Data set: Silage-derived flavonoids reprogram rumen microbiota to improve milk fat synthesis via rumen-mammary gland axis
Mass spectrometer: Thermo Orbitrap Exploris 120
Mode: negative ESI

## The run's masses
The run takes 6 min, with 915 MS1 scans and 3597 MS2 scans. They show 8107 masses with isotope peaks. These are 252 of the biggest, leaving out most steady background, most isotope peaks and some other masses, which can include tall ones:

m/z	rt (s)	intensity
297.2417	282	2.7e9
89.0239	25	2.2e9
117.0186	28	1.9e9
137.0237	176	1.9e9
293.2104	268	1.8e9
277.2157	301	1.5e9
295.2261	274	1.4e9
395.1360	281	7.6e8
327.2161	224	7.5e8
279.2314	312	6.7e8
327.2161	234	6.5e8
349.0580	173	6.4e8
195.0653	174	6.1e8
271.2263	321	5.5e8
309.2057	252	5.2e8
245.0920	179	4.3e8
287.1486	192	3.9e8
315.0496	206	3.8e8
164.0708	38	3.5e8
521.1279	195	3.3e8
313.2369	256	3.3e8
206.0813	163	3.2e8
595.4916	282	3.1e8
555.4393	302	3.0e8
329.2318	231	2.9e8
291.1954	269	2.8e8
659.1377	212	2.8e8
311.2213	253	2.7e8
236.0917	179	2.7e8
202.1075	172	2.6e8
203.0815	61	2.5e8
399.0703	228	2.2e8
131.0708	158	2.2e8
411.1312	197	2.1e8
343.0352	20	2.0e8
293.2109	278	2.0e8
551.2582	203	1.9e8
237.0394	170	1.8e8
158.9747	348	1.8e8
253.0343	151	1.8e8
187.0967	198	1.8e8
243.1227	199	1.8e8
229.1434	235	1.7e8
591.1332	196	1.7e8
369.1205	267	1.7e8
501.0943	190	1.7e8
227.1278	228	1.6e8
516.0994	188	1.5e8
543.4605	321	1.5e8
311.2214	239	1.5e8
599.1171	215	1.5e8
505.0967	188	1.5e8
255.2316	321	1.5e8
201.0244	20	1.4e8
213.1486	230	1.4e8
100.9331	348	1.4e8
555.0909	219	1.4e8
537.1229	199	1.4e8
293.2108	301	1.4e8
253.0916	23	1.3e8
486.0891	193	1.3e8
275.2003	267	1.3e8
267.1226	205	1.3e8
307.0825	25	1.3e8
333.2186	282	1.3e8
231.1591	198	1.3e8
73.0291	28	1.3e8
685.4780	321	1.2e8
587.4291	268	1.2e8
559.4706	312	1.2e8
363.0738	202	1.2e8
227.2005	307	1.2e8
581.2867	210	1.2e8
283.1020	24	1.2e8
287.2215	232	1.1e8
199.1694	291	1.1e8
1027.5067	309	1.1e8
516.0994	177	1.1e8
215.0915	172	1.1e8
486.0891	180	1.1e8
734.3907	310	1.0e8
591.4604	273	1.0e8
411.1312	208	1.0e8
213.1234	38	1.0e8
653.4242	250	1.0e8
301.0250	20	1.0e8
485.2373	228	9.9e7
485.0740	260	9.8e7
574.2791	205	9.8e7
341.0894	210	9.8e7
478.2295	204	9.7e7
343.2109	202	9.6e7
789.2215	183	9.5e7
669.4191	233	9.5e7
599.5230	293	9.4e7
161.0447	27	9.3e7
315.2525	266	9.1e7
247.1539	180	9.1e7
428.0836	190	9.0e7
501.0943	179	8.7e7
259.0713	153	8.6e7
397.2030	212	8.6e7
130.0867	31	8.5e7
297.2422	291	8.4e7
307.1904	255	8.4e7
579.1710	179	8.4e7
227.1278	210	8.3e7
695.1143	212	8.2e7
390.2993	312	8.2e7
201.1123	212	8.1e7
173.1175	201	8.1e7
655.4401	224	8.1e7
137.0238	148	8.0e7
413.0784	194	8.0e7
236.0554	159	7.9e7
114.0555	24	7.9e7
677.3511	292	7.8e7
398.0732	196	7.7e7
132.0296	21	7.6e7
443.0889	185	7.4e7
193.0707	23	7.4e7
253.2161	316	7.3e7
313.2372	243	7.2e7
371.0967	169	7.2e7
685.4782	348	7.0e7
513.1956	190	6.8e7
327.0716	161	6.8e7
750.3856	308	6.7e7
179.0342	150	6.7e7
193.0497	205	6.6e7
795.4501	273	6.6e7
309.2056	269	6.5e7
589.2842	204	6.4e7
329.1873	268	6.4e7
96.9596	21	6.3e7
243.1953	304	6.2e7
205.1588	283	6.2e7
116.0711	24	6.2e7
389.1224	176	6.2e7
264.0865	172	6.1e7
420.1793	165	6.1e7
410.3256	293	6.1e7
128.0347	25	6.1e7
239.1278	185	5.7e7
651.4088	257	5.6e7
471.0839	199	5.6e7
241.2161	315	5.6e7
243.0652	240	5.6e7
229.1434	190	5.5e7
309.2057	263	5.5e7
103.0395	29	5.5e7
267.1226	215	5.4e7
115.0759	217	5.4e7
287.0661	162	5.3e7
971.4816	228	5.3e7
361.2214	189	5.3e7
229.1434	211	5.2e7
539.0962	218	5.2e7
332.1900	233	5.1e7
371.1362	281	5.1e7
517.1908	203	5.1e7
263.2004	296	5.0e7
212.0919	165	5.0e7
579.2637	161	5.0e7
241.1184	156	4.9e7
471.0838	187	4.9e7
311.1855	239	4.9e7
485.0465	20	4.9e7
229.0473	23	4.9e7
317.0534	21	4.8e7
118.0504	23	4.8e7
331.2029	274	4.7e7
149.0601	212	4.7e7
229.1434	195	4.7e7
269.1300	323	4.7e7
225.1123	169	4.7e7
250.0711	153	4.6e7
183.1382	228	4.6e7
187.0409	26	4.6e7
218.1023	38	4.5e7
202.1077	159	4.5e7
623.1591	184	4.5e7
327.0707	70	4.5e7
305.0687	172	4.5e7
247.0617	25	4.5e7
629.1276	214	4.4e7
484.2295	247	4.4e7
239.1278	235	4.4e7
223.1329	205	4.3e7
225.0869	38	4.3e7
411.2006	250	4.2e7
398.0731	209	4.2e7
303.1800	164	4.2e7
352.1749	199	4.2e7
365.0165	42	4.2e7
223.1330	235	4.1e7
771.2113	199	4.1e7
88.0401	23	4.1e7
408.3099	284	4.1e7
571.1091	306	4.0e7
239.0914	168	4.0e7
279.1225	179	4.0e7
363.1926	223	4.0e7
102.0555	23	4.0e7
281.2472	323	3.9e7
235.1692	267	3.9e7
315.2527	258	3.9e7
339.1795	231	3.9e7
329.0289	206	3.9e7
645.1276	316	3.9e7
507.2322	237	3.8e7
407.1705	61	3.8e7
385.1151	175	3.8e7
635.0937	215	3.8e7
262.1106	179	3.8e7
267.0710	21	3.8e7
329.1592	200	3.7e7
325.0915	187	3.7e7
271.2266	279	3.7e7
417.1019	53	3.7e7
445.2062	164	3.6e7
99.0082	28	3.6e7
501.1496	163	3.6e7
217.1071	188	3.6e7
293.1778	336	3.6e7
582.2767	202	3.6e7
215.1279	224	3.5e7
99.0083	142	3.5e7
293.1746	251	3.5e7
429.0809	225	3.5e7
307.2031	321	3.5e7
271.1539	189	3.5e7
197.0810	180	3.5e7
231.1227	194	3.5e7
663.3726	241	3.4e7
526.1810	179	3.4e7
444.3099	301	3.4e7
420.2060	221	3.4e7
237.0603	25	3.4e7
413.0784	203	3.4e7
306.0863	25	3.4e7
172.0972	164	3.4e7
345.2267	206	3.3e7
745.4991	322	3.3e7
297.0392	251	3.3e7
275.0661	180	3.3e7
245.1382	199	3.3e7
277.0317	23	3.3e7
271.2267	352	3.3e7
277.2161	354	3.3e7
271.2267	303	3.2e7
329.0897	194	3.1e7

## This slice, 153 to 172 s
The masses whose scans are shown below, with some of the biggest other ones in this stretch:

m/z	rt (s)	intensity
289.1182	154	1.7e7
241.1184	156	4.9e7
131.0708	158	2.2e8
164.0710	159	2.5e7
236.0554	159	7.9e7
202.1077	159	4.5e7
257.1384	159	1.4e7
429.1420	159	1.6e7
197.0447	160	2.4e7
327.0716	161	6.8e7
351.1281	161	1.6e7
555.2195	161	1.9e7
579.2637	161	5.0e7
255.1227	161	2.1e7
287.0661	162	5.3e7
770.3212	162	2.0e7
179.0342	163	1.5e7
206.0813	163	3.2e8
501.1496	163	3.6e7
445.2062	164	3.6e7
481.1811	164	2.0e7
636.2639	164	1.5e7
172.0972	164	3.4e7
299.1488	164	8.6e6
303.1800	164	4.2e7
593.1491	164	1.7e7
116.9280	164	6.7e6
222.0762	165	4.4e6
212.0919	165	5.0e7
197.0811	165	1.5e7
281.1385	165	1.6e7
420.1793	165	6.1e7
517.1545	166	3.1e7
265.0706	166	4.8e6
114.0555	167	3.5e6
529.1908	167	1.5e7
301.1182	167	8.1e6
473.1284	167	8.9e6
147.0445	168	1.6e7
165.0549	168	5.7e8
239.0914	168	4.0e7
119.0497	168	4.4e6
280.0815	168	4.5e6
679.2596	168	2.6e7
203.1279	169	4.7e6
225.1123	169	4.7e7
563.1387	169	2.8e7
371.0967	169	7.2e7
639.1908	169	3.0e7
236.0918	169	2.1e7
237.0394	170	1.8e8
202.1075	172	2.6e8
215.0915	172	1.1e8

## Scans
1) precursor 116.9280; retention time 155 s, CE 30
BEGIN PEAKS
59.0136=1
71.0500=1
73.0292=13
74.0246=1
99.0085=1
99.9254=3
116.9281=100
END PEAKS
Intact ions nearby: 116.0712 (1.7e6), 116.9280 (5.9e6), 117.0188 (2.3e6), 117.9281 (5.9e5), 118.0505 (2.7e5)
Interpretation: No formula scored well. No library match.

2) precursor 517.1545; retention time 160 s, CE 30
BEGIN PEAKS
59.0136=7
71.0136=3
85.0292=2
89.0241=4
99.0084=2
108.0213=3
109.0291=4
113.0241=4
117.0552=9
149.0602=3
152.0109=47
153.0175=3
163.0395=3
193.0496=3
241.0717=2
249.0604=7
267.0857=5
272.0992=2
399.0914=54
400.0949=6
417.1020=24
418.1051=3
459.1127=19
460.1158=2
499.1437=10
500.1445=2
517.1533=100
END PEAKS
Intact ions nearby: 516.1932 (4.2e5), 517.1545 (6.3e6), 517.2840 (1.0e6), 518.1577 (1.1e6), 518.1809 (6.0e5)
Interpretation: Likely formula C22H30O14 ([M-H]-, ion C22H29O14-). Likely class: Organooxygen compounds.
Fragment ions: 517.1533: C22H29O14- (precursor) | 499.1437: C22H27O13- | 459.1127: C19H23O13- | 417.1020: C17H21O12- | 399.0914: C17H19O11- | 267.0857: C13H15O6- | 249.0604: C9H13O8- | 193.0496: C10H9O4- | 163.0395: C9H7O3- | 152.0109: C7H4O4-• | 149.0602: C9H9O2- | 117.0552: C5H9O3- | 113.0241: C5H5O3- | 109.0291: C6H5O2- | 89.0241: C3H5O3- | 71.0136: C3H3O2- | 59.0136: C2H3O2-
Chance of each structure for C22H30O14 [M-H]-: CC(C)(O)CC(=O)OCC1(O)COC(OC2C(Oc3ccc(O)c(C(=O)O)c3)OCC(O)C2O)C1O (in silico) 0.21 | something else 0.79

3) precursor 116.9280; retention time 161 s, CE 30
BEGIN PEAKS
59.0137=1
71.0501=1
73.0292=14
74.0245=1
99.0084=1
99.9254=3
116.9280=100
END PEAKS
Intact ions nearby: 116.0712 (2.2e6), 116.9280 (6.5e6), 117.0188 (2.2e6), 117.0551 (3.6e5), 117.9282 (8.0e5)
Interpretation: No formula scored well. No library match.

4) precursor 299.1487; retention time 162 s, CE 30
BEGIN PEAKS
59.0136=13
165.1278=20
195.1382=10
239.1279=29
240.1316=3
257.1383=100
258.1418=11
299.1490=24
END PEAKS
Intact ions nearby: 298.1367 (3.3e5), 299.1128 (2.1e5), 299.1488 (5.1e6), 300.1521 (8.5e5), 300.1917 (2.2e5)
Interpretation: The ion is C15H23O6-.
Fragment ions: 299.1490: C15H23O6- (precursor) | 257.1383: C13H21O5- | 239.1279: C13H19O4- | 195.1382: C12H19O2- | 165.1278: C11H17O- | 59.0136: C2H3O2-

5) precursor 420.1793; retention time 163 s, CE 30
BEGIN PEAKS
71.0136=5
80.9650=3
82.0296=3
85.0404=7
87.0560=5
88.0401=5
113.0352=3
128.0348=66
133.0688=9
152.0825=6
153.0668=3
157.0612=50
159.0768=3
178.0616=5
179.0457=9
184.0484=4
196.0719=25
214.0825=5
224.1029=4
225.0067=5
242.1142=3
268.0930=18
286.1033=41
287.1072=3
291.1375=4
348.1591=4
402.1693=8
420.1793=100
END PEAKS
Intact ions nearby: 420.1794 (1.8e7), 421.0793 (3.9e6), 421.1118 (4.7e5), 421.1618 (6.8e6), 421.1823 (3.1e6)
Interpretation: Likely formula C17H31N3O7S ([M-H]-, ion C17H30N3O7S-).
Fragment ions: 420.1793: C17H30N3O7S- (precursor) | 402.1693: C17H28N3O6S- | 348.1591: C14H26N3O5S- | 291.1375: C12H23N2O4S- | 286.1033: C11H16N3O6- | 268.0930: C11H14N3O5- | 242.1142: C10H16N3O4- | 225.0067: C6H9O7S- | 224.1029: C10H14N3O3- | 214.0825: C8H12N3O4- | 196.0719: C8H10N3O3- | 179.0457: C8H7N2O3- | 178.0616: C8H8N3O2- | 159.0768: C6H11N2O3- | 157.0612: C6H9N2O3- | 153.0668: C7H9N2O2- | 152.0825: C7H10N3O- | 133.0688: C6H13OS- | 128.0348: C5H6NO3- | 113.0352: C4H5N2O2- | 88.0401: C3H6NO2- | 87.0560: C3H7N2O- | 85.0404: C3H5N2O- | 82.0296: C4H4NO- | 80.9650: HO3S- | 71.0136: C3H3O2-

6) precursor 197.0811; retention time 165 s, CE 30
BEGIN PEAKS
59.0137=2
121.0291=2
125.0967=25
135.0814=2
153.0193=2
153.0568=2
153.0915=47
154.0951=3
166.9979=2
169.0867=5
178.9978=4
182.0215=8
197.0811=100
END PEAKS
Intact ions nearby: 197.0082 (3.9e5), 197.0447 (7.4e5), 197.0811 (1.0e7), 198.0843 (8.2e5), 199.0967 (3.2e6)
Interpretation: Likely formula C10H14O4 ([M-H]-, ion C10H13O4-).
Fragment ions: 197.0811: C10H13O4- (precursor) | 169.0867: C9H13O3- | 153.0915: C9H13O2- | 125.0967: C8H13O- | 59.0137: C2H3O2-

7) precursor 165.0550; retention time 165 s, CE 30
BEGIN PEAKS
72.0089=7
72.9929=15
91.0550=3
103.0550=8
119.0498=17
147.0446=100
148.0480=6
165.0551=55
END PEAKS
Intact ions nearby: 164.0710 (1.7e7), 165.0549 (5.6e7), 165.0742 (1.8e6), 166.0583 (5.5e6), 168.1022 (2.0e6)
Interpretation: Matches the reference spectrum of 3-phenyllactic acid. Formula C9H10O3, ion [M-H]-, structure O=C(O)C(O)Cc1ccccc1. The spectrum does not separate it from Tropic acid (O=C(O)C(CO)c1ccccc1). Belongs to Phenylpropanoids and polyketides / Phenylpropanoic acids.
Fragment ions: 165.0551: C9H9O3- (precursor) | 147.0446: C9H7O2- | 119.0498: C8H7O- | 103.0550: C8H7- | 91.0550: C7H7- | 72.9929: C2HO3-

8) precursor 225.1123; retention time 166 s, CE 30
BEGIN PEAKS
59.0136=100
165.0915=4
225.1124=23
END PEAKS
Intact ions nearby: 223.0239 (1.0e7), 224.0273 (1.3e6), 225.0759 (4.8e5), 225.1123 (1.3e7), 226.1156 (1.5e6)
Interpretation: The ion is C12H17O4-.
Fragment ions: 225.1124: C12H17O4- (precursor) | 59.0136: C2H3O2-

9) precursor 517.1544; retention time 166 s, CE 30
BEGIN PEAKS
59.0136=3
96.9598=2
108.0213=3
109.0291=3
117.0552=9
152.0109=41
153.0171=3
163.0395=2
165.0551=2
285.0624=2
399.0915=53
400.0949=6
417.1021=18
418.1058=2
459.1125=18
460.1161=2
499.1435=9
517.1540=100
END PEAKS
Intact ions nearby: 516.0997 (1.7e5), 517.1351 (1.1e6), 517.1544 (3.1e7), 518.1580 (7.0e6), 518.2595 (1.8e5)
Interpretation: Likely formula C22H30O14 ([M-H]-, ion C22H29O14-). Likely class: Organooxygen compounds.
Fragment ions: 517.1540: C22H29O14- (precursor) | 499.1435: C22H27O13- | 459.1125: C19H23O13- | 417.1021: C17H21O12- | 399.0915: C17H19O11- | 165.0551: C9H9O3- | 152.0109: C7H4O4-• | 117.0552: C5H9O3- | 109.0291: C6H5O2- | 59.0136: C2H3O2-
Chance of each structure for C22H30O14 [M-H]-: CC(C)(O)CC(=O)OCC1(O)COC(OC2C(Oc3ccc(O)c(C(=O)O)c3)OCC(O)C2O)C1O (in silico) 0.21 | something else 0.79

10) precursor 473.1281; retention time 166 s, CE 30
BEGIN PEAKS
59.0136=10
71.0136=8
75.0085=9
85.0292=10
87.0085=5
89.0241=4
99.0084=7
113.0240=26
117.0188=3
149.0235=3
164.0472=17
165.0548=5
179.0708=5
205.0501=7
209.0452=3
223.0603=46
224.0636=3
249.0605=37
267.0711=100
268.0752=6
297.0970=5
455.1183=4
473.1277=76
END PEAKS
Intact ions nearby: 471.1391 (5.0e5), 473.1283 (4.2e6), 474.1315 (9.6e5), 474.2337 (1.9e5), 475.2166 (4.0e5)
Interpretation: The ion is C20H25O13-. Likely class: Organooxygen compounds.
Fragment ions: 473.1277: C20H25O13- (precursor) | 455.1183: C20H23O12- | 297.0970: C14H17O7- | 267.0711: C9H15O9- | 249.0605: C9H13O8- | 223.0603: C11H11O5- | 205.0501: C11H9O4- | 179.0708: C10H11O3- | 165.0548: C9H9O3- | 164.0472: C9H8O3-• | 113.0240: C5H5O3- | 99.0084: C4H3O3- | 89.0241: C3H5O3- | 87.0085: C3H3O3- | 85.0292: C4H5O2- | 75.0085: C2H3O3- | 71.0136: C3H3O2- | 59.0136: C2H3O2-

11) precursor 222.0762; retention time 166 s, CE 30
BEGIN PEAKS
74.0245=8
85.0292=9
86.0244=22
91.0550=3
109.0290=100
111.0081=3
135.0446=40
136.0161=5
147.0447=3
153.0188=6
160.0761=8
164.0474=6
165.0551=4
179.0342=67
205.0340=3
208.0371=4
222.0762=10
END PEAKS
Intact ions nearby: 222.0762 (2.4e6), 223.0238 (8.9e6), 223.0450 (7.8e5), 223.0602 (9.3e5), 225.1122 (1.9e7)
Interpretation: The ion is C11H12NO4-.
Fragment ions: 222.0762: C11H12NO4- (precursor) | 179.0342: C9H7O4- | 165.0551: C9H9O3- | 160.0761: C10H10NO- | 153.0188: C7H5O4- | 135.0446: C8H7O2- | 109.0290: C6H5O2- | 86.0244: C3H4NO2- | 85.0292: C4H5O2- | 74.0245: C2H4NO2-

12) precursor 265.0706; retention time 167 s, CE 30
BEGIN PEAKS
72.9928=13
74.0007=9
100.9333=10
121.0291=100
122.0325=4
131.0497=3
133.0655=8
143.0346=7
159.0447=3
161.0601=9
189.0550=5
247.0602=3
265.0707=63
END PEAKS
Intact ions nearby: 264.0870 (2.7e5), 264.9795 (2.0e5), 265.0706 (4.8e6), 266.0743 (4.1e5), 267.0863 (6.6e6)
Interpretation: Likely formula C13H14O6 ([M-H]-, ion C13H13O6-).
Fragment ions: 265.0707: C13H13O6- (precursor) | 189.0550: C11H9O3- | 161.0601: C10H9O2- | 143.0346: C6H7O4- | 133.0655: C9H9O- | 121.0291: C7H5O2- | 72.9928: C2HO3-

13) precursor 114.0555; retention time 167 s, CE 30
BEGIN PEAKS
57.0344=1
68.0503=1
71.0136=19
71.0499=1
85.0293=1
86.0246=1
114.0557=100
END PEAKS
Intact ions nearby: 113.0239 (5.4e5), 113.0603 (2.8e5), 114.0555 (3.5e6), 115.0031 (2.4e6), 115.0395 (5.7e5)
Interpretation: The ion is C5H8NO2-.
Fragment ions: 114.0557: C5H8NO2- (precursor) | 85.0293: C4H5O2- | 71.0499: C4H7O- | 71.0136: C3H3O2- | 68.0503: C4H6N-

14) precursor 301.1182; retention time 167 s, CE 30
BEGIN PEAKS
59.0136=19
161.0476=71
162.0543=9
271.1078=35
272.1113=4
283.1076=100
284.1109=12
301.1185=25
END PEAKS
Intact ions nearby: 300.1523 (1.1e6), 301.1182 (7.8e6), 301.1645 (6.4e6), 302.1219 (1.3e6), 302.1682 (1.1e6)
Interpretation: Likely formula C16H18N2O4 ([M-H]-, ion C16H17N2O4-).
Fragment ions: 301.1185: C16H17N2O4- (precursor) | 283.1076: C16H15N2O3- | 271.1078: C15H15N2O3- | 161.0476: C9H7NO2-• | 59.0136: C2H3O2-
Chance of each structure for C16H18N2O4 [M-H]-: Cc1ncc(CO)c(C2NCCc3cc(O)c(O)cc32)c1O 0.21 | COc1cc(C2Cc3c(ccc(O)c3O)C(CN)O2)ccn1 0.04 | something else 0.75

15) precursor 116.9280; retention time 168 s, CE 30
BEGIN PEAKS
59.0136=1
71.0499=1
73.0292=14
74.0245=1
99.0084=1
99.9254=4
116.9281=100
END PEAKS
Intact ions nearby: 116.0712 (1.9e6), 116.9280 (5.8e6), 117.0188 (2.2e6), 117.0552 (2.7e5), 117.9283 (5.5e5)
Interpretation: No formula scored well. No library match.

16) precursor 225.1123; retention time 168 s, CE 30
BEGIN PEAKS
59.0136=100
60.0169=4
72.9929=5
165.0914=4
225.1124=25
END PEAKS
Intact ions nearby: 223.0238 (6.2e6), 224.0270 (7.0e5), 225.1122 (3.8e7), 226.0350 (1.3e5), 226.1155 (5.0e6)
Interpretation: The ion is C12H17O4-.
Fragment ions: 225.1124: C12H17O4- (precursor) | 72.9929: C2HO3- | 59.0136: C2H3O2-

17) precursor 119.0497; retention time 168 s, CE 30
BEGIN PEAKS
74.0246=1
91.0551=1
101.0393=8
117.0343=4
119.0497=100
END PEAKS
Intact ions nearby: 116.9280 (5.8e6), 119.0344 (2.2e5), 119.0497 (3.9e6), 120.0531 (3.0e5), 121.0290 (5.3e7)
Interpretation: Appears at about the same time as scan 7, whose fragments include this mass, so it may be a piece formed before the scan. From this scan alone: The ion is C8H7O-. May be an in-source fragment.
Fragment ions: 119.0497: C8H7O- (precursor) | 101.0393: C8H5- | 91.0551: C7H7-

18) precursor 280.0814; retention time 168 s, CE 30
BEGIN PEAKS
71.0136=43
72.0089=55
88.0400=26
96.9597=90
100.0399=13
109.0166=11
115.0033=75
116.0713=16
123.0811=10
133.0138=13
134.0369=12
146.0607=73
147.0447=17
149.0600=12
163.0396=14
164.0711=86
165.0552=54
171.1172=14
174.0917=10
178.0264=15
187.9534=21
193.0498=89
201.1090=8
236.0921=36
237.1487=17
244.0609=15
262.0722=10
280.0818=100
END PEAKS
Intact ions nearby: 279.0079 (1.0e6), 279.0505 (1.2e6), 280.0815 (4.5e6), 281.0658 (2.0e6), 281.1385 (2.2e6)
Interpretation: Likely formula C13H15NO6 ([M-H]-, ion C13H14NO6-). Likely class: Carboxylic acids and derivatives.
Fragment ions: 280.0818: C13H14NO6- (precursor) | 244.0609: C13H10NO4- | 236.0921: C12H14NO4- | 193.0498: C10H9O4- | 178.0264: C9H6O4-• | 174.0917: C11H12NO- | 165.0552: C9H9O3- | 164.0711: C9H10NO2- | 163.0396: C9H7O3- | 149.0600: C9H9O2- | 147.0447: C9H7O2- | 146.0607: C9H8NO- | 134.0369: C8H6O2-• | 133.0138: C4H5O5- | 123.0811: C8H11O- | 116.0713: C5H10NO2- | 115.0033: C4H3O4- | 109.0166: C5H3NO2-• | 100.0399: C4H6NO2- | 88.0400: C3H6NO2- | 72.0089: C2H2NO2- | 71.0136: C3H3O2-
Chance of each structure for C13H15NO6 [M-H]-: O=C(O)CC(NC(=O)C(O)Cc1ccccc1)C(=O)O (in silico) 0.13 | 2-[(1-carboxy-2-phenylethyl)amino]butanedioic acid, O=C(O)CC(NC(Cc1ccccc1)C(=O)O)C(=O)O 0.04 | something else 0.83

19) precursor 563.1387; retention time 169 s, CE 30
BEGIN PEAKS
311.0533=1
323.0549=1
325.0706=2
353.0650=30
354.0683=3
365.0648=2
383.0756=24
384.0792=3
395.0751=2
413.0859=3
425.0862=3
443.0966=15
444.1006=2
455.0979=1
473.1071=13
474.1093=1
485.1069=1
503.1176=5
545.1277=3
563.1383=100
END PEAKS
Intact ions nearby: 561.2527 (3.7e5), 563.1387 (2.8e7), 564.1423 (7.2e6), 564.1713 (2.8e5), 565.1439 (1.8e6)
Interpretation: Neutral formula C26H28O14 ([M-H]-); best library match Isoschaftoside, SMILES O=c1cc(-c2ccc(O)cc2)oc2c(C3OC(CO)C(O)C(O)C3O)c(O)c(C3OCC(O)C(O)C3O)c(O)c12. The isomer Schaftoside (O=c1cc(-c2ccc(O)cc2)oc2c(C3OCC(O)C(O)C3O)c(O)c(C3OC(CO)C(O)C(O)C3O)c(O)c12) fits about as well. (Phenylpropanoids and polyketides > Flavonoids).
Fragment ions: 563.1383: C26H27O14- (precursor) | 545.1277: C26H25O13- | 503.1176: C24H23O12- | 485.1069: C24H21O11- | 473.1071: C23H21O11- | 455.0979: C23H19O10- | 443.0966: C22H19O10- | 425.0862: C22H17O9- | 413.0859: C21H17O9- | 395.0751: C21H15O8- | 383.0756: C20H15O8- | 365.0648: C20H13O7- | 353.0650: C19H13O7- | 325.0706: C18H13O6- | 323.0549: C18H11O6-

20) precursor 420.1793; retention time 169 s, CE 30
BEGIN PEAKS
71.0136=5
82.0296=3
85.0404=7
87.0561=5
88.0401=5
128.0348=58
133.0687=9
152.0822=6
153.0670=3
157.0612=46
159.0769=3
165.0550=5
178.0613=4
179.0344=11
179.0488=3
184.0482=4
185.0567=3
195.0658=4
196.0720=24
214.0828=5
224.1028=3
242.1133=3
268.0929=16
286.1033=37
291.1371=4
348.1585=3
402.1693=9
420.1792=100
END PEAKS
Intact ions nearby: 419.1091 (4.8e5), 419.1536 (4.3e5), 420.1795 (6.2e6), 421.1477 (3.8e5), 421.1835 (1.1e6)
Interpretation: Likely formula C17H31N3O7S ([M-H]-, ion C17H30N3O7S-).
Fragment ions: 420.1792: C17H30N3O7S- (precursor) | 402.1693: C17H28N3O6S- | 348.1585: C14H26N3O5S- | 291.1371: C12H23N2O4S- | 286.1033: C11H16N3O6- | 268.0929: C11H14N3O5- | 242.1133: C10H16N3O4- | 224.1028: C10H14N3O3- | 214.0828: C8H12N3O4- | 196.0720: C8H10N3O3- | 195.0658: C10H11O4- | 185.0567: C7H9N2O4- | 179.0344: C9H7O4- | 178.0613: C8H8N3O2- | 165.0550: C9H9O3- | 159.0769: C6H11N2O3- | 157.0612: C6H9N2O3- | 153.0670: C7H9N2O2- | 152.0822: C7H10N3O- | 133.0687: C6H13OS- | 128.0348: C5H6NO3- | 88.0401: C3H6NO2- | 87.0561: C3H7N2O- | 85.0404: C3H5N2O- | 82.0296: C4H4NO- | 71.0136: C3H3O2-

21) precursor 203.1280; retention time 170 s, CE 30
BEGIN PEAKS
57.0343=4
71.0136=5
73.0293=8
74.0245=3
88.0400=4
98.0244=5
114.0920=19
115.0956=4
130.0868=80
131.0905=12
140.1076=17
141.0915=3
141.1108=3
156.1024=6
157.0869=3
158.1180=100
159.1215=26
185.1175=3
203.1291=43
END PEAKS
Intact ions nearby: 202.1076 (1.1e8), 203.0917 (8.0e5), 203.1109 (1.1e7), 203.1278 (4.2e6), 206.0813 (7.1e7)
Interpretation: Tentative composition C10H19O4-. The spectrum may be mixed.

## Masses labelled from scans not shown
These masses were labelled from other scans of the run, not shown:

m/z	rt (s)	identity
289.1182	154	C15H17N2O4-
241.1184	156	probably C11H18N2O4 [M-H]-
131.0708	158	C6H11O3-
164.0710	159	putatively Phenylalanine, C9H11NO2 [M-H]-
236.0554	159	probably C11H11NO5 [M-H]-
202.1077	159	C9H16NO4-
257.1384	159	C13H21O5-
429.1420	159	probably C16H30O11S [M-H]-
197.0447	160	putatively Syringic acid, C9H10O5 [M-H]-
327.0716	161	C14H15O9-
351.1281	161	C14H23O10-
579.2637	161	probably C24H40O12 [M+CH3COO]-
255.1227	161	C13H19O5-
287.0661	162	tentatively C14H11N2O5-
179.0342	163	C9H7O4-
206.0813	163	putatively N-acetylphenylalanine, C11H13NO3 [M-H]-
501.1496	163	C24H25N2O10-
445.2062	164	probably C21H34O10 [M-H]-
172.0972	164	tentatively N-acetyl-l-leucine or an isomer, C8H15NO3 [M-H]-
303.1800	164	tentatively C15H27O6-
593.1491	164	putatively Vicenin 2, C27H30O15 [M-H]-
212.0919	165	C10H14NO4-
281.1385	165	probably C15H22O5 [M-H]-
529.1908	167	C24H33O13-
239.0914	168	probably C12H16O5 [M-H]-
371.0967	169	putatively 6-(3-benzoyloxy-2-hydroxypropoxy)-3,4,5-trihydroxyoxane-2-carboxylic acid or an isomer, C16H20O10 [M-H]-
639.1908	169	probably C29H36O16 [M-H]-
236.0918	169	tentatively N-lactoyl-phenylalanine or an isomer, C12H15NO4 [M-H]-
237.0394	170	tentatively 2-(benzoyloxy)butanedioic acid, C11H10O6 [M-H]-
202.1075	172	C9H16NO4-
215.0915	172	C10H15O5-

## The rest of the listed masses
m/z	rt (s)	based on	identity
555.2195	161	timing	probably [M+Cl]- of the molecule that gives 579.2637 (C24H40O12)
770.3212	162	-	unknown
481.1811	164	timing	probably [M+Cl]- of the molecule that gives 445.2062 (C21H34O10)
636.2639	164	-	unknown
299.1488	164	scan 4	C15H23O6-
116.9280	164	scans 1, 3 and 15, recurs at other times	unknown (perhaps background, or a peak's tail)
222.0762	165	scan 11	C11H12NO4-
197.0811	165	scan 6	probably C10H14O4 [M-H]-
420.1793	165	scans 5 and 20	probably C17H31N3O7S [M-H]-
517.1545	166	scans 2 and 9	probably C22H30O14 [M-H]-
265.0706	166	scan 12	probably C13H14O6 [M-H]-
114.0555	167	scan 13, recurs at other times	C5H8NO2- (perhaps background, or a peak's tail)
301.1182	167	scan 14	probably C16H18N2O4 [M-H]-
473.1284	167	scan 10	C20H25O13-
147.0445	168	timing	probably [M-H-H2O]- of the molecule that gives 165.0549 (putatively 3-phenyllactic acid or an isomer)
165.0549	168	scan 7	putatively 3-phenyllactic acid or an isomer, C9H10O3 [M-H]-
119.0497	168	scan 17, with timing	C8H7O-, probably an in-source fragment of the molecule that gives 165.0549 (putatively 3-phenyllactic acid or an isomer)
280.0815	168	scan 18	probably C13H15NO6 [M-H]-
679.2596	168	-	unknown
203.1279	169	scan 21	tentatively C10H19O4- (the spectrum may be mixed)
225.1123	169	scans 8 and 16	C12H17O4-
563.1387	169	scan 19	putatively Isoschaftoside or an isomer, C26H28O14 [M-H]-

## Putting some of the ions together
- At 161 s, 2 masses probably come from one molecule, C24H40O12: 579.2637 [M+CH3COO]- and 555.2195 [M+Cl]-.
- At 164 s, 2 masses probably come from one molecule, C21H34O10: 445.2062 [M-H]- and 481.1811 [M+Cl]-.
- At 168 s, 3 masses probably come from one molecule, putatively 3-phenyllactic acid or an isomer (C9H10O3): 165.0549 [M-H]-, 147.0445 [M-H-H2O]- and 119.0497 fragment.